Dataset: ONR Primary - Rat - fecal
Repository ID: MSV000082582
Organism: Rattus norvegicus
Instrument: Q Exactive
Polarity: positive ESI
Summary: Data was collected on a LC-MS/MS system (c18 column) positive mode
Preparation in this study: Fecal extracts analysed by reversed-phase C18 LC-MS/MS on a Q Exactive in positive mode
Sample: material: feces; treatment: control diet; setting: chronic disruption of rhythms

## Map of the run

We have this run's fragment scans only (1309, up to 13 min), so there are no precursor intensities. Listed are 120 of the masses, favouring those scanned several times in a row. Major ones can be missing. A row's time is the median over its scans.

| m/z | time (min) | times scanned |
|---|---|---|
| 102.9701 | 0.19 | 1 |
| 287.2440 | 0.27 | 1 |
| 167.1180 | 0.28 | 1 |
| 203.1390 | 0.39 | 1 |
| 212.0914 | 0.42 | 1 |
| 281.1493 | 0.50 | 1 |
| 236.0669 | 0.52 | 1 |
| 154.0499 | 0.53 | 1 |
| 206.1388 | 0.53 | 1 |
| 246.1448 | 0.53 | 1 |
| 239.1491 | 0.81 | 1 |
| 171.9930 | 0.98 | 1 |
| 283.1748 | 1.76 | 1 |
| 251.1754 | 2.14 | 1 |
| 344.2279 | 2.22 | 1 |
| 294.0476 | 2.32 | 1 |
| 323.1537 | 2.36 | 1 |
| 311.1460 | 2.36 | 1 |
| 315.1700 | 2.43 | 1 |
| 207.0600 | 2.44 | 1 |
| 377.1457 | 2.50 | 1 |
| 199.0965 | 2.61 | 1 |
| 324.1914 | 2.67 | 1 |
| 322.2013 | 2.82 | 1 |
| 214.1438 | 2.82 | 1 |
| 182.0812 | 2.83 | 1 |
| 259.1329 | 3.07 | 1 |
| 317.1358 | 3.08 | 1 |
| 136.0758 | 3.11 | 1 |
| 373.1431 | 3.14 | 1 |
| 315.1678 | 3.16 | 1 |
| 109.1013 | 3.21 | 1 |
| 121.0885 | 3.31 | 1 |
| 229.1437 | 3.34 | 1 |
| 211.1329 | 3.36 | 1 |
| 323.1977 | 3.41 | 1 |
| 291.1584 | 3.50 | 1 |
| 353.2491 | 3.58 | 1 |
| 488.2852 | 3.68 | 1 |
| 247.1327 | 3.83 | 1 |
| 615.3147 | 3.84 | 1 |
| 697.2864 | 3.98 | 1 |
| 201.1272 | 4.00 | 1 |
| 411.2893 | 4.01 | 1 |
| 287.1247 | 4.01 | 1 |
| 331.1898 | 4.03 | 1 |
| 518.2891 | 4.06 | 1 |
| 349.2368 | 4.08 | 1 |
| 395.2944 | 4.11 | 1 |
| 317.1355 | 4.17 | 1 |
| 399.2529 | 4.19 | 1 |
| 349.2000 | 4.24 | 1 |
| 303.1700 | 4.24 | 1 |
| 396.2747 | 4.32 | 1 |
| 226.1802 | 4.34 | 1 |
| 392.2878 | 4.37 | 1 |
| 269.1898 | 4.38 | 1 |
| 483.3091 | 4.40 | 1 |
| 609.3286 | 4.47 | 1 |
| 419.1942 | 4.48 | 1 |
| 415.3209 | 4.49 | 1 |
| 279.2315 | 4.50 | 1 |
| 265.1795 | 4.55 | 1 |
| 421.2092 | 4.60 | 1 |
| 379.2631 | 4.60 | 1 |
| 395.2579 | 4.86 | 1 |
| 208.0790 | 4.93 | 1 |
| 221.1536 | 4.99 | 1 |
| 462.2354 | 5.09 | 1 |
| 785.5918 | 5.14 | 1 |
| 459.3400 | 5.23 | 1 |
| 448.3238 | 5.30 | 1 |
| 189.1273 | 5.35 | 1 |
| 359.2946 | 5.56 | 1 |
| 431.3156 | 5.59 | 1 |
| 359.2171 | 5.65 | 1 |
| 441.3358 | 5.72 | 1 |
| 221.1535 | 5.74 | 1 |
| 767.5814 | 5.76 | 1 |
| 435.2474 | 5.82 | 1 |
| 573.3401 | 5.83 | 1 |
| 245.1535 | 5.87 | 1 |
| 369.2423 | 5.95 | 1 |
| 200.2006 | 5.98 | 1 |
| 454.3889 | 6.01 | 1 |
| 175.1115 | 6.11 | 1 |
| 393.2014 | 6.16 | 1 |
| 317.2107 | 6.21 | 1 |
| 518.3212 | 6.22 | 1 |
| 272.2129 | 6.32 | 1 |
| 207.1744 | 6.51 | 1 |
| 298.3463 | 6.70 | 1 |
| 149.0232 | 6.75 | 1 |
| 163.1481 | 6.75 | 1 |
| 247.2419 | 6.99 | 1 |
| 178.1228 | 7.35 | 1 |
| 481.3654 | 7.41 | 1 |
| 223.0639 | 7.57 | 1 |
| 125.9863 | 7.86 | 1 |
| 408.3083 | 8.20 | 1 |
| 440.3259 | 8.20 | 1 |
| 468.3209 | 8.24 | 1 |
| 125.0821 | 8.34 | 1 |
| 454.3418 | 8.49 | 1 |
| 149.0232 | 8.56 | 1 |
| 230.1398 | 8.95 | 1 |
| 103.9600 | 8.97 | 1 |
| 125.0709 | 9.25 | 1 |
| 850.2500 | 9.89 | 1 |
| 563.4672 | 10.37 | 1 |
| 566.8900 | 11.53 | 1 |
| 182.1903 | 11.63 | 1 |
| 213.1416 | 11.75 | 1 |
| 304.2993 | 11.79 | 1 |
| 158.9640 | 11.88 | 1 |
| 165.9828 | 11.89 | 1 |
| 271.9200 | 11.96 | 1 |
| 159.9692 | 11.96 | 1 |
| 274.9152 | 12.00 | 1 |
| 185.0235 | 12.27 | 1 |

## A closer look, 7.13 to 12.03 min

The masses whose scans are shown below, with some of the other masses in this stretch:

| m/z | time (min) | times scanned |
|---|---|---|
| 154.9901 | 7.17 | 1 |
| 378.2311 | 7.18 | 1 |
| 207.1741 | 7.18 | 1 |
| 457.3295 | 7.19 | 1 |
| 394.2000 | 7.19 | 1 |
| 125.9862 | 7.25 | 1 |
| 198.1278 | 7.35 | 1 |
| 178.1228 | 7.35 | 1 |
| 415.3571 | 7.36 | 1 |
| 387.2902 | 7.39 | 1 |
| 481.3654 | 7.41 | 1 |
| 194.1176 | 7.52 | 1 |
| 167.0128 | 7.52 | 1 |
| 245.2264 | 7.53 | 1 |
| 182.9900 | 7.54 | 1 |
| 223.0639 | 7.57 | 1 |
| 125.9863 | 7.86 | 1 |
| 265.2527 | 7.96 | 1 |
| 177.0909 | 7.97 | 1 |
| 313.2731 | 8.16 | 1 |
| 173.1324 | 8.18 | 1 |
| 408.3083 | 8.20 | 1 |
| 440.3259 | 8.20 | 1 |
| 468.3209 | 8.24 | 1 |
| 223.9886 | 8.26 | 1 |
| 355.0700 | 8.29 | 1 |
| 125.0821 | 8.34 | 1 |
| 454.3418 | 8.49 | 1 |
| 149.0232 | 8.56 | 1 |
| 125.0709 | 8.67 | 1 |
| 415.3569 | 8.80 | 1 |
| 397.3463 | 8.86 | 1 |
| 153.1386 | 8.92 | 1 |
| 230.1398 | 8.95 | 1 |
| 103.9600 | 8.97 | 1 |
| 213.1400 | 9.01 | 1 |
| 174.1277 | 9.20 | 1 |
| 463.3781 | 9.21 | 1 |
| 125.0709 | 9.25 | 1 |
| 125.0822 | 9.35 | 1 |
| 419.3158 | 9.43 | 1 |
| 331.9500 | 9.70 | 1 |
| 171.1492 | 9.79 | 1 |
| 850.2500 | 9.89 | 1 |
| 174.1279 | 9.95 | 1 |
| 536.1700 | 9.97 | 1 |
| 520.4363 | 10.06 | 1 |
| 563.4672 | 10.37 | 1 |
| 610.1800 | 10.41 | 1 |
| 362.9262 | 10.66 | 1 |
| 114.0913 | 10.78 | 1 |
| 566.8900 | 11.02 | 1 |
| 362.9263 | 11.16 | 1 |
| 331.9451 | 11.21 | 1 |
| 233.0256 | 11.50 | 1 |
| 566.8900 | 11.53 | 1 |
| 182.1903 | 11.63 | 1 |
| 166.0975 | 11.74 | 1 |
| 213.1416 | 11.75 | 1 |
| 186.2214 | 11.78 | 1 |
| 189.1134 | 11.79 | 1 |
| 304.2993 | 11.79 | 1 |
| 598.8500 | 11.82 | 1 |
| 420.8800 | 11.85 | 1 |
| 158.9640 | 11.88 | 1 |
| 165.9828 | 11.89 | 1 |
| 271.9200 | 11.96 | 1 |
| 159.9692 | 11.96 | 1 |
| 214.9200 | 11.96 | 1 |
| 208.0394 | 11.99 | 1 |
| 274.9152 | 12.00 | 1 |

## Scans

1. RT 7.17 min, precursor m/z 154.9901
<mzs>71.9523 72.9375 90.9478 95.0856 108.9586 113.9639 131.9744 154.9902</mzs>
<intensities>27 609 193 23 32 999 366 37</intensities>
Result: Likely inorganic or metal-containing ion. (p = 0.80)

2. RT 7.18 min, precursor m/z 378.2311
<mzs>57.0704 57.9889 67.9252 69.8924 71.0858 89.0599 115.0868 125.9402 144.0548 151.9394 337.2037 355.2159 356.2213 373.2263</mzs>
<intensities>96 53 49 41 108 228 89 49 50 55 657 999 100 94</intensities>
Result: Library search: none. Formula: undetermined. By mass alone: 115.0868 C5H11N2O+, 89.0599 C4H9O2+, 71.0858 C5H11+, 57.0704 C4H9+. Often a marker: 89.0599 (polyethylene glycol unit); isomers are possible.

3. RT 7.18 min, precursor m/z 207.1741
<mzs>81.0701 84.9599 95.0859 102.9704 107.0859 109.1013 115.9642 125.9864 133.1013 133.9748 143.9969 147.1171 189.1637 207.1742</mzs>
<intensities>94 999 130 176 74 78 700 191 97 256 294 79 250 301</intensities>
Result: Composition C14H23O+; not identified further. Some main peaks are unassigned, so the spectrum may be mixed.

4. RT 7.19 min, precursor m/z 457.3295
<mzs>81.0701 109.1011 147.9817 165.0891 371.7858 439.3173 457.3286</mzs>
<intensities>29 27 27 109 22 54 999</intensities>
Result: Best ion formula, uncertain: C27H46NaO4+. Another ion of the same compound would help confirm this. (p = 0.70).
Annotated peaks: 81.0701 C6H9+ | 109.1011 C8H13+ | 165.0891 C8H14NaO2+ | 439.3173 C27H44NaO3+ loss of H2O | 457.3286 C27H46NaO4+ (precursor)

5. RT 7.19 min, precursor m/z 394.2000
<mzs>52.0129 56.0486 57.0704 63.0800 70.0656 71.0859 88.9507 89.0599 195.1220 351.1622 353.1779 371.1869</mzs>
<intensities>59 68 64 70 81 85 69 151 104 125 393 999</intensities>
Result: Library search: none. Formula: undetermined. By mass alone: 89.0599 C4H9O2+, 71.0859 C5H11+, 70.0656 C4H8N+, 57.0704 C4H9+. Often a marker: 89.0599 (polyethylene glycol unit); isomers are possible.

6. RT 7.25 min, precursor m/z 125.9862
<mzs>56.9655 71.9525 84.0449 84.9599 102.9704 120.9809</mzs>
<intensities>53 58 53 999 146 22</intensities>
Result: Reads as calcium adduct ion (CaC3H4NO2+). (p = 0.65)

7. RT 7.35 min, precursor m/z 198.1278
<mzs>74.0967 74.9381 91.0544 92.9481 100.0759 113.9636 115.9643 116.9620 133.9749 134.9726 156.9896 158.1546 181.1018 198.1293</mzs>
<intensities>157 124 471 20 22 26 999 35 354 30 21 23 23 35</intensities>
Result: Composition C14H16N+; not identified further. Some main peaks are unassigned, so the spectrum may be mixed.

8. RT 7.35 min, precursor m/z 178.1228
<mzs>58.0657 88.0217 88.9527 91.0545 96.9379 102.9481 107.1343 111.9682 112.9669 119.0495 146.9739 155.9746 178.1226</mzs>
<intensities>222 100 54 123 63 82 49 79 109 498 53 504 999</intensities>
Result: Composition C11H16NO+; not identified further.

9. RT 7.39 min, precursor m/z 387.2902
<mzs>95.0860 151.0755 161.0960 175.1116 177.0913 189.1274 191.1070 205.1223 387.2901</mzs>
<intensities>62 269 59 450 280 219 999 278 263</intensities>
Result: Best ion formula, uncertain: C25H39O3+. (p = 0.89).
Structure candidates, most likely first: 0.25 11'-Carboxy-gamma-chromanol, Cc1c(O)cc2c(c1C)OC(C)(CCCC(C)CCCC(C)CCC(=O)O)CC2 as [M+H-H2O]+ | 0.06 CC(=O)C(C)CCCC(C)=CCCC1(C)CCc2c(C)c(O)c(C)c(C)c2O1 as [M+H]+ | 0.69 something else
Annotated peaks: 95.0860 C7H11+ | 151.0755 C9H11O2+ | 161.0960 C11H13O+ | 175.1116 C12H15O+ | 177.0913 C11H13O2+ | 189.1274 C13H17O+ loss of C12H22O2 | 191.1070 C12H15O2+ loss of C13H24O | 205.1223 C13H17O2+ loss of C12H22O | 387.2901 C25H39O3+ (precursor)

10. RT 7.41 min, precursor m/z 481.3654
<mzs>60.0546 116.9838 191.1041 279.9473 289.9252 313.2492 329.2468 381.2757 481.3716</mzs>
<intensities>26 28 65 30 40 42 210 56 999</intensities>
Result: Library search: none. Formula candidates: C30H50NaO3+, score 0.19.

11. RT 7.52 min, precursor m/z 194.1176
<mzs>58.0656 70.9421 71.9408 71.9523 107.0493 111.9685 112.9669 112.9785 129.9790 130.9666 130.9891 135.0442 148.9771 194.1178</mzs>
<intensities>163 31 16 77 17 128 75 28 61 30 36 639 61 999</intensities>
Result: C11H16NO2+; most likely C11H16NO2 as [M]+. No structure assigned. (p = 0.75).
Structure candidates for C11H16NO2 [M]+, most likely first: 0.53 (4-carboxyphenyl)methyl-trimethylazanium, C[N+](C)(C)Cc1ccc(C(=O)O)cc1 | 0.47 something else
Annotated peaks: 58.0656 C3H8N+ loss of C8H8O2 | 135.0442 C8H7O2+ loss of C3H9N | 194.1178 C11H16NO2+ (precursor)

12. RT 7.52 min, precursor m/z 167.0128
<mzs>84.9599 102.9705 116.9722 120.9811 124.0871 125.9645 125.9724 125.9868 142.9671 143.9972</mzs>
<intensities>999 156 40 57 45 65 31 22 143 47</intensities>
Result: Likely inorganic or metal-containing ion. (p = 0.80)

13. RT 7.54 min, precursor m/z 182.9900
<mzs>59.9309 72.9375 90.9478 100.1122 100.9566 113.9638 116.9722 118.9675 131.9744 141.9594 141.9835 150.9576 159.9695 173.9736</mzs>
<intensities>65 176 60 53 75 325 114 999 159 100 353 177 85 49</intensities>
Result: Likely inorganic or metal-containing ion. (p = 0.80)

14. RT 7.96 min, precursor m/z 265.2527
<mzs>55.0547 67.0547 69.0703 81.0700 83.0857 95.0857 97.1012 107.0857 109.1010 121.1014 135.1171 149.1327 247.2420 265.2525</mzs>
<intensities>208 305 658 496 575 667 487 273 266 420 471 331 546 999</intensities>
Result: [M+H-H2O]+ of FA 18:1, C18H34O2; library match, given at the level the spectrum supports. (fatty acid).
Annotated peaks: 55.0547 C4H7+ | 67.0547 C5H7+ loss of C13H26O | 69.0703 C5H9+ loss of C13H24O | 81.0700 C6H9+ loss of C12H24O | 83.0857 C6H11+ loss of C12H22O | 95.0857 C7H11+ loss of C11H22O | 97.1012 C7H13+ loss of C11H20O | 107.0857 C8H11+ loss of C10H22O | 109.1010 C8H13+ loss of C10H20O | 121.1014 C9H13+ loss of C9H20O | 135.1171 C10H15+ loss of C8H18O | 149.1327 C11H17+ loss of C7H16O | 247.2420 C18H31+ loss of H2O | 265.2525 C18H33O+ (precursor)

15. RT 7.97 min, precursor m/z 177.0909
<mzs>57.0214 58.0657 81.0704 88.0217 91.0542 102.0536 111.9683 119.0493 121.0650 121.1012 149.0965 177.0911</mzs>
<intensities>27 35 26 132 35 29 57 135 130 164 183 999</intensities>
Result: Composition C11H13O2+; not identified further. (p = 1.00).
Annotated peaks: 81.0704 C6H9+ loss of C5H4O2 | 91.0542 C7H7+ loss of C4H6O2 | 119.0493 C8H7O+ loss of C3H6O | 121.0650 C8H9O+ loss of C3H4O | 121.1012 C9H13+ loss of C2O2 | 149.0965 C10H13O+ loss of CO | 177.0911 C11H13O2+ (precursor)

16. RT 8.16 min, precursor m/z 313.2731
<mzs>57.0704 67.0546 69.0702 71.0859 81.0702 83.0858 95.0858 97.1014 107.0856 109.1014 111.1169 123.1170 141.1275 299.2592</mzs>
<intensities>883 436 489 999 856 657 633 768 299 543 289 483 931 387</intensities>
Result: Composition C19H37O3+; not identified further. (p = 1.00). Class: Fatty Acyls.
Annotated peaks: 57.0704 C4H9+ | 67.0546 C5H7+ | 69.0702 C5H9+ | 71.0859 C5H11+ | 81.0702 C6H9+ | 83.0858 C6H11+ | 95.0858 C7H11+ | 97.1014 C7H13+ | 107.0856 C8H11+ | 109.1014 C8H13+ | 111.1169 C8H15+ | 123.1170 C9H15+ loss of C10H22O3 | 141.1275 C9H17O+ loss of C10H20O2 | 299.2592 C18H35O3+ loss of CH2

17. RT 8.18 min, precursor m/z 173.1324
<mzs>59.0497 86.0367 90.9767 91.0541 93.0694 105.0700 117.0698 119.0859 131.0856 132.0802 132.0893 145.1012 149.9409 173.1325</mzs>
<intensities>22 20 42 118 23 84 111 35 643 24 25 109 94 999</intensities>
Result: Composition C13H17+; not identified further. (p = 0.99).
Annotated peaks: 91.0541 C7H7+ loss of C6H10 | 105.0700 C8H9+ loss of C5H8 | 117.0698 C9H9+ loss of C4H8 | 119.0859 C9H11+ loss of C4H6 | 131.0856 C10H11+ loss of C3H6 | 145.1012 C11H13+ loss of C2H4 | 173.1325 C13H17+ (precursor)

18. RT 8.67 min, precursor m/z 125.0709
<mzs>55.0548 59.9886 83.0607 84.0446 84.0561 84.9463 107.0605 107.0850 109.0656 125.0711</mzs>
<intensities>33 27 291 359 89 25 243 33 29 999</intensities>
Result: Composition C6H9N2O+; not identified further. (p = 1.00).
Annotated peaks: 55.0548 C4H7+ loss of C2H2N2O | 83.0607 C4H7N2+ loss of C2H2O | 84.0446 C4H6NO+ loss of C2H3N | 107.0605 C6H7N2+ loss of H2O | 125.0711 C6H9N2O+ (precursor)

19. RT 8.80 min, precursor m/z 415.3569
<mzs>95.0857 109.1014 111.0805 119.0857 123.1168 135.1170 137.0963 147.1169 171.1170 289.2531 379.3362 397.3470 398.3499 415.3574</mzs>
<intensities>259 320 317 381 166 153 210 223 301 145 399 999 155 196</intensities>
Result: C28H47O2+; most likely C28H46O2 as [M+H]+. No structure assigned. (p = 0.88). Class: Steroids and steroid derivatives.
Annotated peaks: 95.0857 C7H11+ | 109.1014 C8H13+ | 111.0805 C7H11O+ | 119.0857 C9H11+ | 123.1168 C9H15+ | 135.1170 C10H15+ | 137.0963 C9H13O+ | 147.1169 C11H15+ | 171.1170 C13H15+ | 289.2531 C20H33O+ loss of C8H14O | 379.3362 C28H43+ loss of 2 H2O | 397.3470 C28H45O+ loss of H2O | 415.3574 C28H47O2+ (precursor)

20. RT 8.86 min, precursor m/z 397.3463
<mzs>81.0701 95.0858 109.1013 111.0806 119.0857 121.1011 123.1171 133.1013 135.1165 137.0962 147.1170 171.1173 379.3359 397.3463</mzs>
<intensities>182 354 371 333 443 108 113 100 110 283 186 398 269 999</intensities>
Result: Appears at about the same time as scan 19, and together they fit one molecule, C28H46O2, as [M+H]+ there and [M+H-H2O]+ here. That would make the ion C28H45O+.
Annotated peaks: 81.0701 C6H9+ | 95.0858 C7H11+ | 109.1013 C8H13+ | 111.0806 C7H11O+ | 119.0857 C9H11+ | 121.1011 C9H13+ | 123.1171 C9H15+ | 133.1013 C10H13+ | 135.1165 C10H15+ | 137.0962 C9H13O+ | 147.1170 C11H15+ | 171.1173 C13H15+ | 379.3359 C28H43+ loss of H2O | 397.3463 C28H45O+ (precursor)

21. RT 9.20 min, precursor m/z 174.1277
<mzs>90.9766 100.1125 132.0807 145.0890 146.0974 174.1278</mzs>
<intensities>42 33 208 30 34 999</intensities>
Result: C12H16N+; most likely C12H15N as [M+H]+. No structure assigned. (p = 0.90).
Structure candidates for C12H15N [M+H]+, most likely first: 0.07 11-methyl-1-azatricyclo[6.3.1.04,12]dodeca-4,6,8(12)-triene, CC1CCc2cccc3c2N1CC3 | 0.04 2,3,3a,4,5,6-hexahydro-1H-benzo[de]quinoline, c1cc2c3c(c1)NCCC3CCC2 | 0.03 N-(2-ethenyl-5-propan-2-ylphenyl)methanimine, C=Cc1ccc(C(C)C)cc1N=C | 0.86 something else
Annotated peaks: 132.0807 C9H10N+ loss of C3H6 | 145.0890 C10H11N+• | 146.0974 C10H12N+ loss of C2H4 | 174.1278 C12H16N+ (precursor)

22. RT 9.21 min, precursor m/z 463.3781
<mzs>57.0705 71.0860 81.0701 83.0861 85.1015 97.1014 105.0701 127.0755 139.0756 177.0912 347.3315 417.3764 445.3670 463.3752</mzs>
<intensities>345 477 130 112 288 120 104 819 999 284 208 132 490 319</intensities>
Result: Composition C29H51O4+; not identified further. (p = 0.98).
Annotated peaks: 57.0705 C4H9+ | 71.0860 C5H11+ | 81.0701 C6H9+ | 83.0861 C6H11+ | 85.1015 C6H13+ | 97.1014 C7H13+ | 105.0701 C8H9+ | 127.0755 C7H11O2+ | 139.0756 C8H11O2+ | 177.0912 C11H13O2+ | 347.3315 C24H43O+ loss of C5H8O3 | 445.3670 C29H49O3+ loss of H2O | 463.3752 C29H51O4+ (precursor)

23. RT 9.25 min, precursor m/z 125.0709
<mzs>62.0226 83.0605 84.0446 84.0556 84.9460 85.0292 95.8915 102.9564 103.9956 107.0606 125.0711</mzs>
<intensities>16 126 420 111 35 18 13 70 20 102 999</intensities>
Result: Composition C6H9N2O+; not identified further. (p = 1.00).
Annotated peaks: 83.0605 C4H7N2+ loss of C2H2O | 84.0446 C4H6NO+ loss of C2H3N | 107.0606 C6H7N2+ loss of H2O | 125.0711 C6H9N2O+ (precursor)

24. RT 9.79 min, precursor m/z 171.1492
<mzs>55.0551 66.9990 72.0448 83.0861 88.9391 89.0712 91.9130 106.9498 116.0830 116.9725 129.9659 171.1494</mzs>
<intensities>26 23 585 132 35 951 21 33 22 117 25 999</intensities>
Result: C9H19N2O+; most likely C9H18N2O as [M+H]+. No structure assigned. (p = 0.93).
Structure candidates for C9H18N2O [M+H]+, most likely first: 0.26 3-Cyclohexyl-1,1-dimethylurea, CN(C)C(=O)NC1CCCCC1 | 0.74 something else
Annotated peaks: 72.0448 C3H6NO+ loss of C6H13N | 83.0861 C6H11+ loss of C3H8N2O | 89.0712 C3H9N2O+ loss of C6H10 | 171.1494 C9H19N2O+ (precursor)

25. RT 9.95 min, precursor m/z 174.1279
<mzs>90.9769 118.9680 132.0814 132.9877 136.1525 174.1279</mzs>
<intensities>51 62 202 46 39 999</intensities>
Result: C12H16N+; most likely C12H15N as [M+H]+. No structure assigned. (p = 0.96).
Annotated peaks: 132.0814 C9H10N+ loss of C3H6 | 174.1279 C12H16N+ (precursor)

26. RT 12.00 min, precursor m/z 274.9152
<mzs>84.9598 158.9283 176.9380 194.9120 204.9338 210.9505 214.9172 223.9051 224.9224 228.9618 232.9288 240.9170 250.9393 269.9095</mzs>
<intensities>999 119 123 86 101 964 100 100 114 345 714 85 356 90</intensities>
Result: Likely inorganic or metal-containing ion. (p = 0.80)

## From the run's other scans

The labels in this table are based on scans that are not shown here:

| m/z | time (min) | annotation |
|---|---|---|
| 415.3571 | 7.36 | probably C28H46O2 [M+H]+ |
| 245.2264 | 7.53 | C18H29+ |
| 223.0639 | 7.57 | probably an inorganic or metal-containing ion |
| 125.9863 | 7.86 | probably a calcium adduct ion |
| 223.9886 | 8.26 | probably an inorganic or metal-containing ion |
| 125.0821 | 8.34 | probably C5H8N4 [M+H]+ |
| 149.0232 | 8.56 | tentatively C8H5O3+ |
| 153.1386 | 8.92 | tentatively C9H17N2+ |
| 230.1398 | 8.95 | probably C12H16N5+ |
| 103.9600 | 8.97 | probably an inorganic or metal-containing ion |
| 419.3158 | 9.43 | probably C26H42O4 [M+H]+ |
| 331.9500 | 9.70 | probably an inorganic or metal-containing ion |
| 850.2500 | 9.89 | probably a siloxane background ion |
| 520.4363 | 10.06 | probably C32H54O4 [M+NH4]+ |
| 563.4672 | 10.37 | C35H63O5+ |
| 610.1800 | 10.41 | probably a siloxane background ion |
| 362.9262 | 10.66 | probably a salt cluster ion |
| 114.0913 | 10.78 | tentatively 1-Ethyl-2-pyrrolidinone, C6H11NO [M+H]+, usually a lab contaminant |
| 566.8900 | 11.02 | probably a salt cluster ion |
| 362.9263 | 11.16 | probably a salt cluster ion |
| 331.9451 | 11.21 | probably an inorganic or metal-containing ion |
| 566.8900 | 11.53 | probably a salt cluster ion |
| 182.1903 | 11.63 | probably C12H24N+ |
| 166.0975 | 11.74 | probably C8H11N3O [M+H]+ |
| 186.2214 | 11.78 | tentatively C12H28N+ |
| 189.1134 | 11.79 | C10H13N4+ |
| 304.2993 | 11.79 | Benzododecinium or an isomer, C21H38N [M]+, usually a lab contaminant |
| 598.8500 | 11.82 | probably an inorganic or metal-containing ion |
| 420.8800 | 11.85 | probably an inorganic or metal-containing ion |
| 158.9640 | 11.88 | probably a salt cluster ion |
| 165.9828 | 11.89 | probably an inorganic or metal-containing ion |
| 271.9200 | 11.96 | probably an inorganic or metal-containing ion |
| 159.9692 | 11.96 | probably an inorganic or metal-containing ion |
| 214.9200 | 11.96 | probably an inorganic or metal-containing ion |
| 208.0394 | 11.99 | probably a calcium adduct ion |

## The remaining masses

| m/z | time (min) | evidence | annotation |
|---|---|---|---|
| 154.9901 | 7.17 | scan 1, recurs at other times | probably an inorganic or metal-containing ion (perhaps background, or a peak's tail) |
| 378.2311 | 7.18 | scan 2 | not assigned |
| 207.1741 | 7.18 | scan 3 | probably C14H23O+ (the spectrum may be mixed) |
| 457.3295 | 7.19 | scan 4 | tentatively C27H46NaO4+ |
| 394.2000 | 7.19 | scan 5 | not assigned |
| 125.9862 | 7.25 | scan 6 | probably a calcium adduct ion |
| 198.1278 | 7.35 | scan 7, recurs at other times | probably C14H16N+ (the spectrum may be mixed) (perhaps background, or a peak's tail) |
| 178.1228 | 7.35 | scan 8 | probably C11H16NO+ |
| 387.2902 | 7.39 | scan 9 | tentatively C25H39O3+ |
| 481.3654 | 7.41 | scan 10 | not assigned |
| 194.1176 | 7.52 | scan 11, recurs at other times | probably C11H16NO2 [M]+ (perhaps background, or a peak's tail) |
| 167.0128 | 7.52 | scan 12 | probably an inorganic or metal-containing ion |
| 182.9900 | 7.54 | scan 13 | probably an inorganic or metal-containing ion |
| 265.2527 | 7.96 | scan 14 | putatively FA 18:1, C18H34O2 [M+H-H2O]+ |
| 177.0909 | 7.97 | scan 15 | C11H13O2+ |
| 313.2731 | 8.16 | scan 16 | C19H37O3+ |
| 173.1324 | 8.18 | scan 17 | C13H17+ |
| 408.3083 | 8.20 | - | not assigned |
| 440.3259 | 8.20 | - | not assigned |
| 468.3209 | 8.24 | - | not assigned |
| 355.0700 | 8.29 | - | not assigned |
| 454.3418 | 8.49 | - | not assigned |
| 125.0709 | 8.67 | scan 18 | C6H9N2O+ |
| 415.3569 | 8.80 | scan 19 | probably C28H46O2 [M+H]+ |
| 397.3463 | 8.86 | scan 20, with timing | probably [M+H-H2O]+ of the molecule that gives 415.3569 (C28H46O2) |
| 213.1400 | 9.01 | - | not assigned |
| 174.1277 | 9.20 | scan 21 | probably C12H15N [M+H]+ |
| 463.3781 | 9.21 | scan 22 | C29H51O4+ |
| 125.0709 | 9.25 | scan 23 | C6H9N2O+ |
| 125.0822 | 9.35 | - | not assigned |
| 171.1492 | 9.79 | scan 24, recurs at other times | probably C9H18N2O [M+H]+ (perhaps background, or a peak's tail) |
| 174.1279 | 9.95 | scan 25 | probably C12H15N [M+H]+ |
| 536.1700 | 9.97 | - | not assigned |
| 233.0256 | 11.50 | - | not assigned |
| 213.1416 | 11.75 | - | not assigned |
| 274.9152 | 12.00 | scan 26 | probably an inorganic or metal-containing ion |

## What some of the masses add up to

- At 8.80 min, 2 masses probably come from one molecule, C28H46O2: 415.3569 [M+H]+ and 397.3463 [M+H-H2O]+.